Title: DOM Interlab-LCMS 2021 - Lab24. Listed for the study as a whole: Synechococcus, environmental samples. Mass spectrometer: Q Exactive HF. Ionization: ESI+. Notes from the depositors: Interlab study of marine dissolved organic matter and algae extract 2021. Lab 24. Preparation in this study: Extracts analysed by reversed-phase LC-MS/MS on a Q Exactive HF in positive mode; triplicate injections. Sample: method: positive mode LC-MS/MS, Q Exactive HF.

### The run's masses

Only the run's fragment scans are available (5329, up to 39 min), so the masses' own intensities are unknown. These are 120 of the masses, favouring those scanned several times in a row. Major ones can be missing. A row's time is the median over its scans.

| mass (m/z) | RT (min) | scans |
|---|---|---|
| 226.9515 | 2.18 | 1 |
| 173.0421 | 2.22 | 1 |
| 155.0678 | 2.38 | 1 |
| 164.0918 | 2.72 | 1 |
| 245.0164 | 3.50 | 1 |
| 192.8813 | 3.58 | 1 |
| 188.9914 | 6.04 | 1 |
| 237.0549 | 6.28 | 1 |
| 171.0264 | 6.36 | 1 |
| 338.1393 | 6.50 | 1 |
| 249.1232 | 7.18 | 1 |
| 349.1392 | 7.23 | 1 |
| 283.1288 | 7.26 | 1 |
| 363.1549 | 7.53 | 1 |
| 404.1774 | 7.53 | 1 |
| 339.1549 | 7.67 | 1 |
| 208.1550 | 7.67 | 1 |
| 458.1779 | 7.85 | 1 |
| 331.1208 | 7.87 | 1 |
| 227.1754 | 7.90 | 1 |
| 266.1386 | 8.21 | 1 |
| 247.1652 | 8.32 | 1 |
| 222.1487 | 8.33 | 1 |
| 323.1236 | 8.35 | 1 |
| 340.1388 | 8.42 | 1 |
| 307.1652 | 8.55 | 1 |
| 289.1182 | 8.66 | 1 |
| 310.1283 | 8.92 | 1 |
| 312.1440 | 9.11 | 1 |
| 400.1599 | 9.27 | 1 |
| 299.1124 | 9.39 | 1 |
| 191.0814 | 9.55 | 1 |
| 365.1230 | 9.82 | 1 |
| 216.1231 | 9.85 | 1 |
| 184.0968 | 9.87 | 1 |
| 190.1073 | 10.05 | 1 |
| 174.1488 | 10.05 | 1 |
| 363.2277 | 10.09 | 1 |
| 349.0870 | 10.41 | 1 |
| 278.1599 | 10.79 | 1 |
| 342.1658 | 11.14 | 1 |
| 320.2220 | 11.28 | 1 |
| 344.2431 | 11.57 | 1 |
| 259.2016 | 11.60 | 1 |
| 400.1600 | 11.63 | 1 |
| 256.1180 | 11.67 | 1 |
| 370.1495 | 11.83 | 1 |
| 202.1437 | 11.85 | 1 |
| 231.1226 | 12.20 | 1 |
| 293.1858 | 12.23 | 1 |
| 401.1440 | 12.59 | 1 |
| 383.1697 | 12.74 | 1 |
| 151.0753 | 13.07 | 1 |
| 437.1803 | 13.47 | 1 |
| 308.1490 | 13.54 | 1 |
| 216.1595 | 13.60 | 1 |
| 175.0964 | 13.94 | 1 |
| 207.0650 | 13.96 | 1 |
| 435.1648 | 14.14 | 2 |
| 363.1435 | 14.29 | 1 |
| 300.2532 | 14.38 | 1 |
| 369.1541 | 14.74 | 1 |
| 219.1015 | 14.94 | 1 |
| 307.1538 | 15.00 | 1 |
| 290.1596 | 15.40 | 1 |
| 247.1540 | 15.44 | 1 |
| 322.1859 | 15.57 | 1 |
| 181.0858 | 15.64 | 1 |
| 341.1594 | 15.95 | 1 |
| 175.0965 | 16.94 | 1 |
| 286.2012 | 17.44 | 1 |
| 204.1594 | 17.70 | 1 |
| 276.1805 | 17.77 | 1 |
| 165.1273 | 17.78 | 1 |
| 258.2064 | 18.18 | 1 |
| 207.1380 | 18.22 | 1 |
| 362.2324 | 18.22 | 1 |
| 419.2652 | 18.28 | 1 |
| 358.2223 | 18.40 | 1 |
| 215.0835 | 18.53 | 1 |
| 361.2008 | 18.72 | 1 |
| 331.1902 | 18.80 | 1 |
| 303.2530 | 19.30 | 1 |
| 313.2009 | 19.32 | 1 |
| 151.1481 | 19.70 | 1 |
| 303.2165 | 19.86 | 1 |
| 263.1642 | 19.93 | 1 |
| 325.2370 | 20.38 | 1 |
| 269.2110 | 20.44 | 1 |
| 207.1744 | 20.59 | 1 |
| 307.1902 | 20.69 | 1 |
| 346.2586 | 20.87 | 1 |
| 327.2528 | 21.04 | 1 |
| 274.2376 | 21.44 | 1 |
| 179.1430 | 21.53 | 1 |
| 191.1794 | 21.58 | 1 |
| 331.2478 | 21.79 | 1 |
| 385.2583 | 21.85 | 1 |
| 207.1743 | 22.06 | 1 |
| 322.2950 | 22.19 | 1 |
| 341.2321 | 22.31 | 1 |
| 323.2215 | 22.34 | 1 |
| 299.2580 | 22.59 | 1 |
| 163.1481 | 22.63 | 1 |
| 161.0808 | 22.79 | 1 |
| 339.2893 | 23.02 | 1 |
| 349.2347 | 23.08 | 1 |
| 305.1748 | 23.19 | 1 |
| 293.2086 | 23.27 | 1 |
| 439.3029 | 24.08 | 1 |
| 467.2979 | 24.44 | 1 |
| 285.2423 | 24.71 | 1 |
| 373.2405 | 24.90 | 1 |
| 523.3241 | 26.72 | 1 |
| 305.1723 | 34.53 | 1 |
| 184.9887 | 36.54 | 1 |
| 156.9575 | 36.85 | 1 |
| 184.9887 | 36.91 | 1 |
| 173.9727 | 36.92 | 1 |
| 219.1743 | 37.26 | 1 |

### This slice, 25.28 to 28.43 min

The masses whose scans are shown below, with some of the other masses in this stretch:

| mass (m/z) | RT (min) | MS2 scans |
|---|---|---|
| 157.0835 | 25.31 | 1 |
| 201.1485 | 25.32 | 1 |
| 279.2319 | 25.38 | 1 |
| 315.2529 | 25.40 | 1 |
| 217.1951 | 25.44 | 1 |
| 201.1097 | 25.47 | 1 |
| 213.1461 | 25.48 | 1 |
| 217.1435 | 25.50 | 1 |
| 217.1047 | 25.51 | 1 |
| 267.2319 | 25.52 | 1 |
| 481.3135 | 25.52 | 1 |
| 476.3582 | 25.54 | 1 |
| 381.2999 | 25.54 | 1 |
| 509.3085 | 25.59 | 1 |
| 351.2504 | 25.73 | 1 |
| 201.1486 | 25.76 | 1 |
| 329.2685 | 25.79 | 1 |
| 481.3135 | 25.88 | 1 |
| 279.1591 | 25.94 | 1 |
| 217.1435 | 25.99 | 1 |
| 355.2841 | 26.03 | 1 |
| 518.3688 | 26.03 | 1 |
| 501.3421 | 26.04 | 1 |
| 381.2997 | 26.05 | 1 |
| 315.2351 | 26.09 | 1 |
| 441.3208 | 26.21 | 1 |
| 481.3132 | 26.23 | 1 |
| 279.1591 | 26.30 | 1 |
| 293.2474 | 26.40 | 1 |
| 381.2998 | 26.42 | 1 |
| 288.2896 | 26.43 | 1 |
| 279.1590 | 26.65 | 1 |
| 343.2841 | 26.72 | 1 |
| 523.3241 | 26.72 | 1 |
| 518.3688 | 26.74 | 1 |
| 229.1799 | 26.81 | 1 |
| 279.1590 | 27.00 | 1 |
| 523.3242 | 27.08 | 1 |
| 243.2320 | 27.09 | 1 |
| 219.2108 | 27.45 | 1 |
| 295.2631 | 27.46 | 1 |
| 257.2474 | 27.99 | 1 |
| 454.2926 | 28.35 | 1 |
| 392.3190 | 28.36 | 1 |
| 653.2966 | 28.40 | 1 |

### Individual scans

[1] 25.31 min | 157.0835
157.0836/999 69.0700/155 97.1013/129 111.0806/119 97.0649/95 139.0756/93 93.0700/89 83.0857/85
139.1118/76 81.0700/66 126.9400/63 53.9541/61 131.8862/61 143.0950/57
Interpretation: Tentative composition C6H14NaO3+. This scan alone may not settle the call.

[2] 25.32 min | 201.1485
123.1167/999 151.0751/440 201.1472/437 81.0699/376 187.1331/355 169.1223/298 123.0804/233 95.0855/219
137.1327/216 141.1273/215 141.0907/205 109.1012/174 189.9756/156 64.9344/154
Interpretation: Likely formula C11H20O3 ([M+H]+, ion C11H21O3+). (p = 0.85).
Peak assignments: 81.0699 = C6H9+ | 95.0855 = C7H11+ | 109.1012 = C8H13+ loss of C3H8O3 | 123.0804 = C8H11O+ | 123.1167 = C9H15+ loss of C2H6O3 | 137.1327 = C10H17+ loss of CH2O2 + H2O | 141.0907 = C8H13O2+ loss of C3H8O | 141.1273 = C9H17O+ loss of C2H4O2 | 169.1223 = C10H17O2+ loss of CH4O | 187.1331 = C10H19O3+ loss of CH2 | 201.1472 = precursor

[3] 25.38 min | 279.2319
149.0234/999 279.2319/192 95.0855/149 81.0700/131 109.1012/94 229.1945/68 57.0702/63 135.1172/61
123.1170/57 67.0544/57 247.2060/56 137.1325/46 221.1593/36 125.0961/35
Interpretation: Ion formula C18H31O2+; adduct and structure open. Much of the strong signal is not assigned to this ion.

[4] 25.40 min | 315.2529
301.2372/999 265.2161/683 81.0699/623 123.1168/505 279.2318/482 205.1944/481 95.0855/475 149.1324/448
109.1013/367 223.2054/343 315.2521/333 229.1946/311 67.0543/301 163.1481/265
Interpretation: Ion formula C18H35O4+; adduct and structure open. (p = 0.99).
Peak assignments: 67.0543 = C5H7+ | 81.0699 = C6H9+ | 95.0855 = C7H11+ | 109.1013 = C8H13+ | 123.1168 = C9H15+ | 149.1324 = C11H17+ | 163.1481 = C12H19+ | 205.1944 = C15H25+ | 223.2054 = C15H27O+ loss of C3H8O3 | 229.1946 = C17H25+ | 265.2161 = C17H29O2+ | 279.2318 = C18H31O2+ loss of 2 H2O | 301.2372 = C17H33O4+ loss of CH2 | 315.2521 = precursor

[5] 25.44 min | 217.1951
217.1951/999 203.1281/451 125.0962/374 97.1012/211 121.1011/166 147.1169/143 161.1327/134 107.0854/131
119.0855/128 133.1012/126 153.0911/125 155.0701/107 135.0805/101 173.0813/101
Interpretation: Ion formula C16H25+; adduct and structure open. (p = 0.98).
Peak assignments: 97.1012 = C7H13+ | 107.0854 = C8H11+ | 119.0855 = C9H11+ loss of C7H14 | 121.1011 = C9H13+ loss of C7H12 | 133.1012 = C10H13+ loss of C6H12 | 147.1169 = C11H15+ loss of C5H10 | 161.1327 = C12H17+ loss of C4H8 | 217.1951 = precursor

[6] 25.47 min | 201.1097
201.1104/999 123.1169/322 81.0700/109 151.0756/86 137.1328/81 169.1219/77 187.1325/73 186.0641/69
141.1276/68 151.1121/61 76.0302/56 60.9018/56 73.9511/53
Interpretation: Tentative composition C8H18NaO4+. This spectrum alone may not be enough to confirm it.

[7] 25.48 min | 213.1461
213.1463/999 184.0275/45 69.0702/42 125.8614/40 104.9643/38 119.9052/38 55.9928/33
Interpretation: Ion formula C10H22NaO3+; adduct and structure open. This ion alone may not settle the call.

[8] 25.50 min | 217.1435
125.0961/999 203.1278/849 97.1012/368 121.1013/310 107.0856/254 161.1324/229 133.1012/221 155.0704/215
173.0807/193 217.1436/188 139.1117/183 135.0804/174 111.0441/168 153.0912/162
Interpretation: Likely formula C11H20O4 ([M+H]+, ion C11H21O4+). (p = 0.92).
Peak assignments: 97.1012 = C7H13+ | 107.0856 = C8H11+ | 111.0441 = C6H7O2+ | 121.1013 = C9H13+ | 125.0961 = C8H13O+ loss of C3H8O3 | 133.1012 = C10H13+ | 135.0804 = C9H11O+ | 139.1117 = C9H15O+ loss of C2H6O3 | 153.0912 = C9H13O2+ | 155.0704 = C8H11O3+ | 173.0807 = C8H13O4+ loss of C3H8 | 203.1278 = C10H19O4+ loss of CH2 | 217.1436 = precursor

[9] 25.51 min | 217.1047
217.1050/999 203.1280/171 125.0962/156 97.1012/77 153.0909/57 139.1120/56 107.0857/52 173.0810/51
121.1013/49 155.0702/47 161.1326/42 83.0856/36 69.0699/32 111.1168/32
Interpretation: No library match. Formula: undetermined. Small ions: 173.0810 C8H13O4+, 107.0857 C8H11+.

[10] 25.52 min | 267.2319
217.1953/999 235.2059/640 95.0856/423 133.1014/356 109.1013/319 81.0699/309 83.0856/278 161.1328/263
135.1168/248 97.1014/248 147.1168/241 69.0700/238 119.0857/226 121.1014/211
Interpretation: Tentatively the lipid FA 16:1;O methyl ester (C17H32O3, [M+H-H2O]+). (p = 0.55).
Peak assignments: 69.0700 = C5H9+ | 81.0699 = C6H9+ | 83.0856 = C6H11+ | 95.0856 = C7H11+ | 97.1014 = C7H13+ | 109.1013 = C8H13+ | 119.0857 = C9H11+ | 121.1014 = C9H13+ | 133.1014 = C10H13+ | 135.1168 = C10H15+ | 217.1953 = C16H25+ | 235.2059 = C16H27O+ loss of CH4O

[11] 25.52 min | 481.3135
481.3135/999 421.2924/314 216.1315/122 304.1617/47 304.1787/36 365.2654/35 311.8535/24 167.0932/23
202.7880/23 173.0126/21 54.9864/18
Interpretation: Likely formula C25H46O7 ([M+Na]+, ion C25H46NaO7+). This ion alone may not settle the call. (p = 0.93).
Peak assignments: 365.2654 = C20H38NaO4+ | 421.2924 = C23H42NaO5+ loss of C2H4O2 | 481.3135 = precursor

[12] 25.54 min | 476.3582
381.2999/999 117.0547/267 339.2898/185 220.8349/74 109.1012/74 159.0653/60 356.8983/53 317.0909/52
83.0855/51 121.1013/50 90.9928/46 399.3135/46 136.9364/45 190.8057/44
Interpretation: Comes out with scan 11, and together they fit one molecule, C25H46O7, as [M+Na]+ there and [M+NH4]+ here. The ion is then C25H50NO7+.
Candidates for C25H46O7 [M+NH4]+, with the chance of each: CCCCCCCCCCCCCCCC(CC(=O)OC(CO)COC(C)=O)OC(C)=O, p=9% | something else, p=91%
Peak assignments: 83.0855 = C6H11+ | 109.1012 = C8H13+ | 117.0547 = C5H9O3+ | 121.1013 = C9H13+ | 159.0653 = C7H11O4+ | 339.2898 = C21H39O3+ | 381.2999 = C23H41O4+

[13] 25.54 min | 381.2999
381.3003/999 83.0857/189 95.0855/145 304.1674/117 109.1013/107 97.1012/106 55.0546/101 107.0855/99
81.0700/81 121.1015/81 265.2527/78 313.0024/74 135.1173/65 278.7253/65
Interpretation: Ion formula C23H41O4+; adduct and structure open. This scan alone may not settle the call. (p = 0.97).
Peak assignments: 55.0546 = C4H7+ | 81.0700 = C6H9+ | 83.0857 = C6H11+ | 95.0855 = C7H11+ | 97.1012 = C7H13+ | 107.0855 = C8H11+ | 109.1013 = C8H13+ | 121.1015 = C9H13+ | 135.1173 = C10H15+ | 265.2527 = C18H33O+ | 381.3003 = precursor

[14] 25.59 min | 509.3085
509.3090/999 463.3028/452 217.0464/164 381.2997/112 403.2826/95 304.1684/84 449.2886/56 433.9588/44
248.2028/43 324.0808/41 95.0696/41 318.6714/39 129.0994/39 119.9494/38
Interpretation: Likely formula C26H46O8 ([M+Na]+, ion C26H46NaO8+). (p = 0.91).
Peak assignments: 381.2997 = C23H41O4+ | 403.2826 = C23H40NaO4+ | 449.2886 = C24H42NaO6+ loss of C2H4O2 | 463.3028 = C25H44NaO6+ loss of CH2O2 | 509.3090 = precursor

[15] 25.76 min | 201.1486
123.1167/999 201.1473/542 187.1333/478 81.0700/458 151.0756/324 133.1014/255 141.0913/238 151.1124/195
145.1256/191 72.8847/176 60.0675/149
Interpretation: Likely formula C11H20O3 ([M+H]+, ion C11H21O3+). (p = 0.91).
Peak assignments: 81.0700 = C6H9+ | 123.1167 = C9H15+ loss of C2H6O3 | 133.1014 = C10H13+ | 141.0913 = C8H13O2+ loss of C3H8O | 151.1124 = C10H15O+ | 187.1333 = C10H19O3+ loss of CH2 | 201.1473 = precursor

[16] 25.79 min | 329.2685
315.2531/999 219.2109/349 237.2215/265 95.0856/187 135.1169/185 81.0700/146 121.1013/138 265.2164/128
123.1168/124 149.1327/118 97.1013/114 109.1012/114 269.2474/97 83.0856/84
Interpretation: Likely formula C19H36O4 ([M+H]+, ion C19H37O4+). (p = 0.99).
Peak assignments: 81.0700 = C6H9+ | 83.0856 = C6H11+ | 95.0856 = C7H11+ | 97.1013 = C7H13+ | 109.1012 = C8H13+ | 121.1013 = C9H13+ | 123.1168 = C9H15+ | 135.1169 = C10H15+ | 149.1327 = C11H17+ | 219.2109 = C16H27+ | 237.2215 = C16H29O+ loss of C3H8O3 | 265.2164 = C17H29O2+ | 269.2474 = C17H33O2+ loss of C2H4O2 | 315.2531 = C18H35O4+ loss of CH2

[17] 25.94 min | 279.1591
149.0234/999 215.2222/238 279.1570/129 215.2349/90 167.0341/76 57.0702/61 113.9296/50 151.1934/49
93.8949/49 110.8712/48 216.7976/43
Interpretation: Likely formula C16H22O4 ([M+H]+, ion C16H23O4+). (p = 0.96). Likely class: Benzene and substituted derivatives.
Candidates for C16H22O4 [M+H]+, with the chance of each: Diisobutyl phthalate, CC(C)COC(=O)c1ccccc1C(=O)OCC(C)C, p=29% | Octyl hydrogen phthalate, CCCCCCCCOC(=O)c1ccccc1C(=O)O, p=12% | Dibutyl phthalate, CCCCOC(=O)c1ccccc1C(=O)OCCCC, p=10% | something else, p=49%
Peak assignments: 57.0702 = C4H9+ | 149.0234 = C8H5O3+ | 167.0341 = C8H7O4+ | 279.1570 = precursor

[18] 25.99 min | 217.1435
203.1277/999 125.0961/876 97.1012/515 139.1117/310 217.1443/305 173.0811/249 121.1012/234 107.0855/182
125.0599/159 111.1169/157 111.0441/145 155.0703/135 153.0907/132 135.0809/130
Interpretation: Likely formula C11H20O4 ([M+H]+, ion C11H21O4+). (p = 0.93).
Peak assignments: 97.1012 = C7H13+ | 107.0855 = C8H11+ | 111.0441 = C6H7O2+ | 111.1169 = C8H15+ | 121.1012 = C9H13+ | 125.0961 = C8H13O+ loss of C3H8O3 | 135.0809 = C9H11O+ | 139.1117 = C9H15O+ loss of C2H6O3 | 153.0907 = C9H13O2+ | 155.0703 = C8H11O3+ | 173.0811 = C8H13O4+ loss of C3H8 | 203.1277 = C10H19O4+ loss of CH2 | 217.1443 = precursor

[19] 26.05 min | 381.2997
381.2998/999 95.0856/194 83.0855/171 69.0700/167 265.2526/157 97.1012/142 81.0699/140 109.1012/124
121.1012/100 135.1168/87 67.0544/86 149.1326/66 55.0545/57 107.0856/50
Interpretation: Ion formula C23H41O4+; adduct and structure open. (p = 1.00). Likely class: Glycerolipids.
Peak assignments: 55.0545 = C4H7+ | 67.0544 = C5H7+ | 69.0700 = C5H9+ | 81.0699 = C6H9+ | 83.0855 = C6H11+ | 95.0856 = C7H11+ | 97.1012 = C7H13+ | 107.0856 = C8H11+ | 109.1012 = C8H13+ | 121.1012 = C9H13+ | 135.1168 = C10H15+ | 149.1326 = C11H17+ | 265.2526 = C18H33O+ | 381.2998 = precursor

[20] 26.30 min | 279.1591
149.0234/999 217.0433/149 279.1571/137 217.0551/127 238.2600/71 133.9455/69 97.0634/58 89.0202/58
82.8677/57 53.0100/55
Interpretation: Likely formula C16H22O4 ([M+H]+, ion C16H23O4+). (p = 0.95). Likely class: Benzene and substituted derivatives.
Candidates for C16H22O4 [M+H]+, with the chance of each: Octyl hydrogen phthalate, CCCCCCCCOC(=O)c1ccccc1C(=O)O, p=13% | Diisobutyl phthalate, CC(C)COC(=O)c1ccccc1C(=O)OCC(C)C, p=5% | Dibutyl phthalate, CCCCOC(=O)c1ccccc1C(=O)OCCCC, p=4% | something else, p=78%
Peak assignments: 149.0234 = C8H5O3+ | 279.1571 = precursor

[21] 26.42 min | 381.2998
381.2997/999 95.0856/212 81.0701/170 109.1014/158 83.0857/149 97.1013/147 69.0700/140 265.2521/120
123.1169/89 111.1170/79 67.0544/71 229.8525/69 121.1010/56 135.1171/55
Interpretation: Ion formula C23H41O4+; adduct and structure open. (p = 1.00). Likely class: Glycerolipids.
Peak assignments: 67.0544 = C5H7+ | 69.0700 = C5H9+ | 81.0701 = C6H9+ | 83.0857 = C6H11+ | 95.0856 = C7H11+ | 97.1013 = C7H13+ | 109.1014 = C8H13+ | 111.1170 = C8H15+ | 121.1010 = C9H13+ | 123.1169 = C9H15+ | 135.1171 = C10H15+ | 265.2521 = C18H33O+ | 381.2997 = precursor

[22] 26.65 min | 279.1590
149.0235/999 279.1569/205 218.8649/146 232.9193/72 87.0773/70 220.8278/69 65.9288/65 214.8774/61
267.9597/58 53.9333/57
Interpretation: Likely formula C16H22O4 ([M+H]+, ion C16H23O4+). (p = 0.95). Likely class: Benzene and substituted derivatives.
Candidates for C16H22O4 [M+H]+, with the chance of each: Octyl hydrogen phthalate, CCCCCCCCOC(=O)c1ccccc1C(=O)O, p=14% | Diisobutyl phthalate, CC(C)COC(=O)c1ccccc1C(=O)OCC(C)C, p=5% | Dibutyl phthalate, CCCCOC(=O)c1ccccc1C(=O)OCCCC, p=5% | something else, p=76%
Peak assignments: 149.0235 = C8H5O3+ | 279.1569 = precursor

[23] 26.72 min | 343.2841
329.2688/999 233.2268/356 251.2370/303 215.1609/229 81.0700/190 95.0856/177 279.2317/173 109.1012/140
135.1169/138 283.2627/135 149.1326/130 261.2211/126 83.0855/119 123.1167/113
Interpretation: Likely formula C20H38O4 ([M+H]+, ion C20H39O4+). (p = 0.97).
Candidates for C20H38O4 [M+H]+, with the chance of each: Dimethyl octadecanedioate, COC(=O)CCCCCCCCCCCCCCCCC(=O)OC, p=19% | something else, p=81%
Peak assignments: 81.0700 = C6H9+ | 83.0855 = C6H11+ | 95.0856 = C7H11+ | 109.1012 = C8H13+ | 123.1167 = C9H15+ | 135.1169 = C10H15+ | 149.1326 = C11H17+ | 233.2268 = C17H29+ | 251.2370 = C17H31O+ loss of C3H8O3 | 261.2211 = C18H29O+ | 279.2317 = C18H31O2+ | 283.2627 = C18H35O2+ loss of C2H4O2 | 329.2688 = C19H37O4+ loss of CH2

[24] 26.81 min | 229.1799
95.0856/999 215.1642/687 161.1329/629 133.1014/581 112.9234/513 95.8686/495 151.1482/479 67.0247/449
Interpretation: Ion formula C13H25O3+; adduct and structure open. (p = 0.97).
Peak assignments: 95.0856 = C7H11+ | 133.1014 = C10H13+ | 151.1482 = C11H19+ loss of C2H6O3 | 161.1329 = C12H17+ | 215.1642 = C12H23O3+ loss of CH2

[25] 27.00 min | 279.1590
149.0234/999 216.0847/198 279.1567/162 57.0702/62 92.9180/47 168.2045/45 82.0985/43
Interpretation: Likely formula C16H22O4 ([M+H]+, ion C16H23O4+). (p = 0.97). Likely class: Benzene and substituted derivatives.
Peak assignments: 57.0702 = C4H9+ | 149.0234 = C8H5O3+ | 279.1567 = precursor

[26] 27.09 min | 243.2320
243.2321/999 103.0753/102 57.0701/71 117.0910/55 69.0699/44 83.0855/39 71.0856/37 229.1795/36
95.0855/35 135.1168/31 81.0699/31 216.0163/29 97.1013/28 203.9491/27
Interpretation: Likely formula C15H30O2 ([M+H]+, ion C15H31O2+). (p = 0.93). Likely class: Fatty Acyls.
Candidates for C15H30O2 [M+H]+, with the chance of each: Methyl tetradecanoate, CCCCCCCCCCCCCC(=O)OC, p=10% | something else, p=90%
Peak assignments: 57.0701 = C4H9+ | 69.0699 = C5H9+ | 71.0856 = C5H11+ | 81.0699 = C6H9+ | 83.0855 = C6H11+ | 95.0855 = C7H11+ | 97.1013 = C7H13+ | 103.0753 = C5H11O2+ | 117.0910 = C6H13O2+ | 243.2321 = precursor

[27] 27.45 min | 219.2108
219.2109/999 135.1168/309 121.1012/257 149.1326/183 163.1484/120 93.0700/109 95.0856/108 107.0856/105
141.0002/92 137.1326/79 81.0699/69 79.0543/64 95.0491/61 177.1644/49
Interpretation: Ion formula C16H27+; adduct and structure open. (p = 1.00).
Peak assignments: 79.0543 = C6H7+ | 81.0699 = C6H9+ | 93.0700 = C7H9+ | 95.0856 = C7H11+ | 107.0856 = C8H11+ | 121.1012 = C9H13+ loss of C7H14 | 135.1168 = C10H15+ loss of C6H12 | 137.1326 = C10H17+ loss of C6H10 | 149.1326 = C11H17+ loss of C5H10 | 163.1484 = C12H19+ loss of C4H8 | 177.1644 = C13H21+ loss of C3H6 | 219.2109 = precursor

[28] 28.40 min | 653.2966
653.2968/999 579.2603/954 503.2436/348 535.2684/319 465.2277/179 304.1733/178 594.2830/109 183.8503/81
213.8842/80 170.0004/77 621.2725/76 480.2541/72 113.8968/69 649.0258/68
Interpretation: Likely formula C37H40N4O7 ([M+H]+, ion C37H41N4O7+). (p = 0.91). Likely class: Tetrapyrroles and derivatives.
Candidates for C37H40N4O7 [M+H]+, with the chance of each: C=Cc1c(C)c2cc3nc(c4c5nc(cc6[nH]c(cc1[nH]2)c(C)c6CC)C(C)=C5C(=O)OC4(OC)C(=O)OC)C(CCC(=O)OC)C3C, p=29% | C=Cc1c2[nH]c(c1C)C=C1N=C(C(=C(O)C(=O)OC)C3=NC(=CC4=NC(=C2)C(C)=C4CC)C(C)=C3C(=O)OC)C(CCC(=O)OC)C1C, p=24% | CCC1=C(C=O)c2cc3[nH]c(cc4nc(c5c6[nH]c(cc1n2)c(C)c6C(=O)C5(OC)C(=O)OC)C(CCC(=O)OC)C4C)c(C)c3CC (in silico), p=3% | something else, p=44%
Peak assignments: 480.2541 = C32H34NO3+ | 579.2603 = C34H35N4O5+ loss of C3H6O2 | 594.2830 = C35H38N4O5+• | 621.2725 = C36H37N4O6+ loss of CH4O | 653.2968 = precursor

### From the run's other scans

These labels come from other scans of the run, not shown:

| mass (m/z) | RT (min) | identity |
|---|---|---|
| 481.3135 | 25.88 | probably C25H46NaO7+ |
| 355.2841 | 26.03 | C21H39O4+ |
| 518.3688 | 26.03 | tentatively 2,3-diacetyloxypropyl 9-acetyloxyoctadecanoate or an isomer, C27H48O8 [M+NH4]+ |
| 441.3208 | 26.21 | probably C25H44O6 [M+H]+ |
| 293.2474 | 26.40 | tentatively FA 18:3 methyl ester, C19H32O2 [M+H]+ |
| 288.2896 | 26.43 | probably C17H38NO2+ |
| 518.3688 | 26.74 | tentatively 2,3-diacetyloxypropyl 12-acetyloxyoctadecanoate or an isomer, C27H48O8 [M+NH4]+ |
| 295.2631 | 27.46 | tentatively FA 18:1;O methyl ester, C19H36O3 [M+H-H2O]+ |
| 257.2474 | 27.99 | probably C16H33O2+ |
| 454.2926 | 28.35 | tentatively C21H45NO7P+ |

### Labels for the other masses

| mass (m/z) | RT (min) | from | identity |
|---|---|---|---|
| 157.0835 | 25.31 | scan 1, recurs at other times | tentatively C6H14NaO3+ (perhaps background, or a peak's tail) |
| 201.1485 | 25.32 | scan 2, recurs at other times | probably C11H20O3 [M+H]+ (perhaps background, or a peak's tail) |
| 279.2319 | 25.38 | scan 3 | probably C18H31O2+ (the spectrum may be mixed) |
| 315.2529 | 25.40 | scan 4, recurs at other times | C18H35O4+ (perhaps background, or a peak's tail) |
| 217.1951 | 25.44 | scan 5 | C16H25+ |
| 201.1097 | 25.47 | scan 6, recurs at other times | tentatively C8H18NaO4+ (perhaps background, or a peak's tail) |
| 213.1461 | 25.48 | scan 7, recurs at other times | probably C10H22NaO3+ (perhaps background, or a peak's tail) |
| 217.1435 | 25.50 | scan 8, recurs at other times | probably C11H20O4 [M+H]+ (perhaps background, or a peak's tail) |
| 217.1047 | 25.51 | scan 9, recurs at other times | unknown (perhaps background, or a peak's tail) |
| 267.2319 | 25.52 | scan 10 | tentatively FA 16:1;O methyl ester, C17H32O3 [M+H-H2O]+ |
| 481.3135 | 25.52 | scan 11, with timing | probably [M+Na]+ of the molecule that gives 476.3582 (C25H46O7) |
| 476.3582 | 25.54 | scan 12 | probably C25H46O7 [M+NH4]+ |
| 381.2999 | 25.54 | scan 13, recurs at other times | probably C23H41O4+ (perhaps background, or a peak's tail) |
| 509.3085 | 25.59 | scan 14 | probably C26H46O8 [M+Na]+ |
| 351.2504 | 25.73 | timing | probably [M+Na]+ of the molecule that gives 329.2685 (C19H36O4) |
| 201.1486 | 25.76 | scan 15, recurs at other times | probably C11H20O3 [M+H]+ (perhaps background, or a peak's tail) |
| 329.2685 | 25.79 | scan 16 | probably C19H36O4 [M+H]+ |
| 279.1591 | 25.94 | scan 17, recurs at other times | probably C16H22O4 [M+H]+ (perhaps background, or a peak's tail) |
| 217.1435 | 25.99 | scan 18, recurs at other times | probably C11H20O4 [M+H]+ (perhaps background, or a peak's tail) |
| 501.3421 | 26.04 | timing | probably [M+H]+ of the molecule that gives 518.3688 (C27H48O8) |
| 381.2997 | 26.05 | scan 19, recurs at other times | C23H41O4+ (perhaps background, or a peak's tail) |
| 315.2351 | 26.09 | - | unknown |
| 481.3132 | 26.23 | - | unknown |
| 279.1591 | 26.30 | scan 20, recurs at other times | probably C16H22O4 [M+H]+ (perhaps background, or a peak's tail) |
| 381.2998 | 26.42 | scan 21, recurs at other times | C23H41O4+ (perhaps background, or a peak's tail) |
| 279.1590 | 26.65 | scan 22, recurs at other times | probably C16H22O4 [M+H]+ (perhaps background, or a peak's tail) |
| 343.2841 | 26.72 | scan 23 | probably C20H38O4 [M+H]+ |
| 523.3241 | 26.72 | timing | probably [M+Na]+ of the molecule that gives 518.3688 (C27H48O8) |
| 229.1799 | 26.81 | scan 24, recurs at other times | C13H25O3+ (perhaps background, or a peak's tail) |
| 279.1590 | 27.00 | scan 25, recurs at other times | probably C16H22O4 [M+H]+ (perhaps background, or a peak's tail) |
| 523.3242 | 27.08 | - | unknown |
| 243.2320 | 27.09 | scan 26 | probably C15H30O2 [M+H]+ |
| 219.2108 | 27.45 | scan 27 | C16H27+ |
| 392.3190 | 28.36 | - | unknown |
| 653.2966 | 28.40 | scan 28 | probably C37H40N4O7 [M+H]+ |

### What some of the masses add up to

- At 25.54 min, 2 masses probably come from one molecule, C25H46O7: 476.3582 [M+NH4]+ and 481.3135 [M+Na]+.
- At 25.79 min, 2 masses probably come from one molecule, C19H36O4: 329.2685 [M+H]+ and 351.2504 [M+Na]+.
- At 26.03 min, 2 masses probably come from one molecule, tentatively 2,3-diacetyloxypropyl 9-acetyloxyoctadecanoate or an isomer (C27H48O8): 518.3688 [M+NH4]+ and 501.3421 [M+H]+.
- At 26.74 min, 2 masses probably come from one molecule, tentatively 2,3-diacetyloxypropyl 12-acetyloxyoctadecanoate or an isomer (C27H48O8): 518.3688 [M+NH4]+ and 523.3241 [M+Na]+.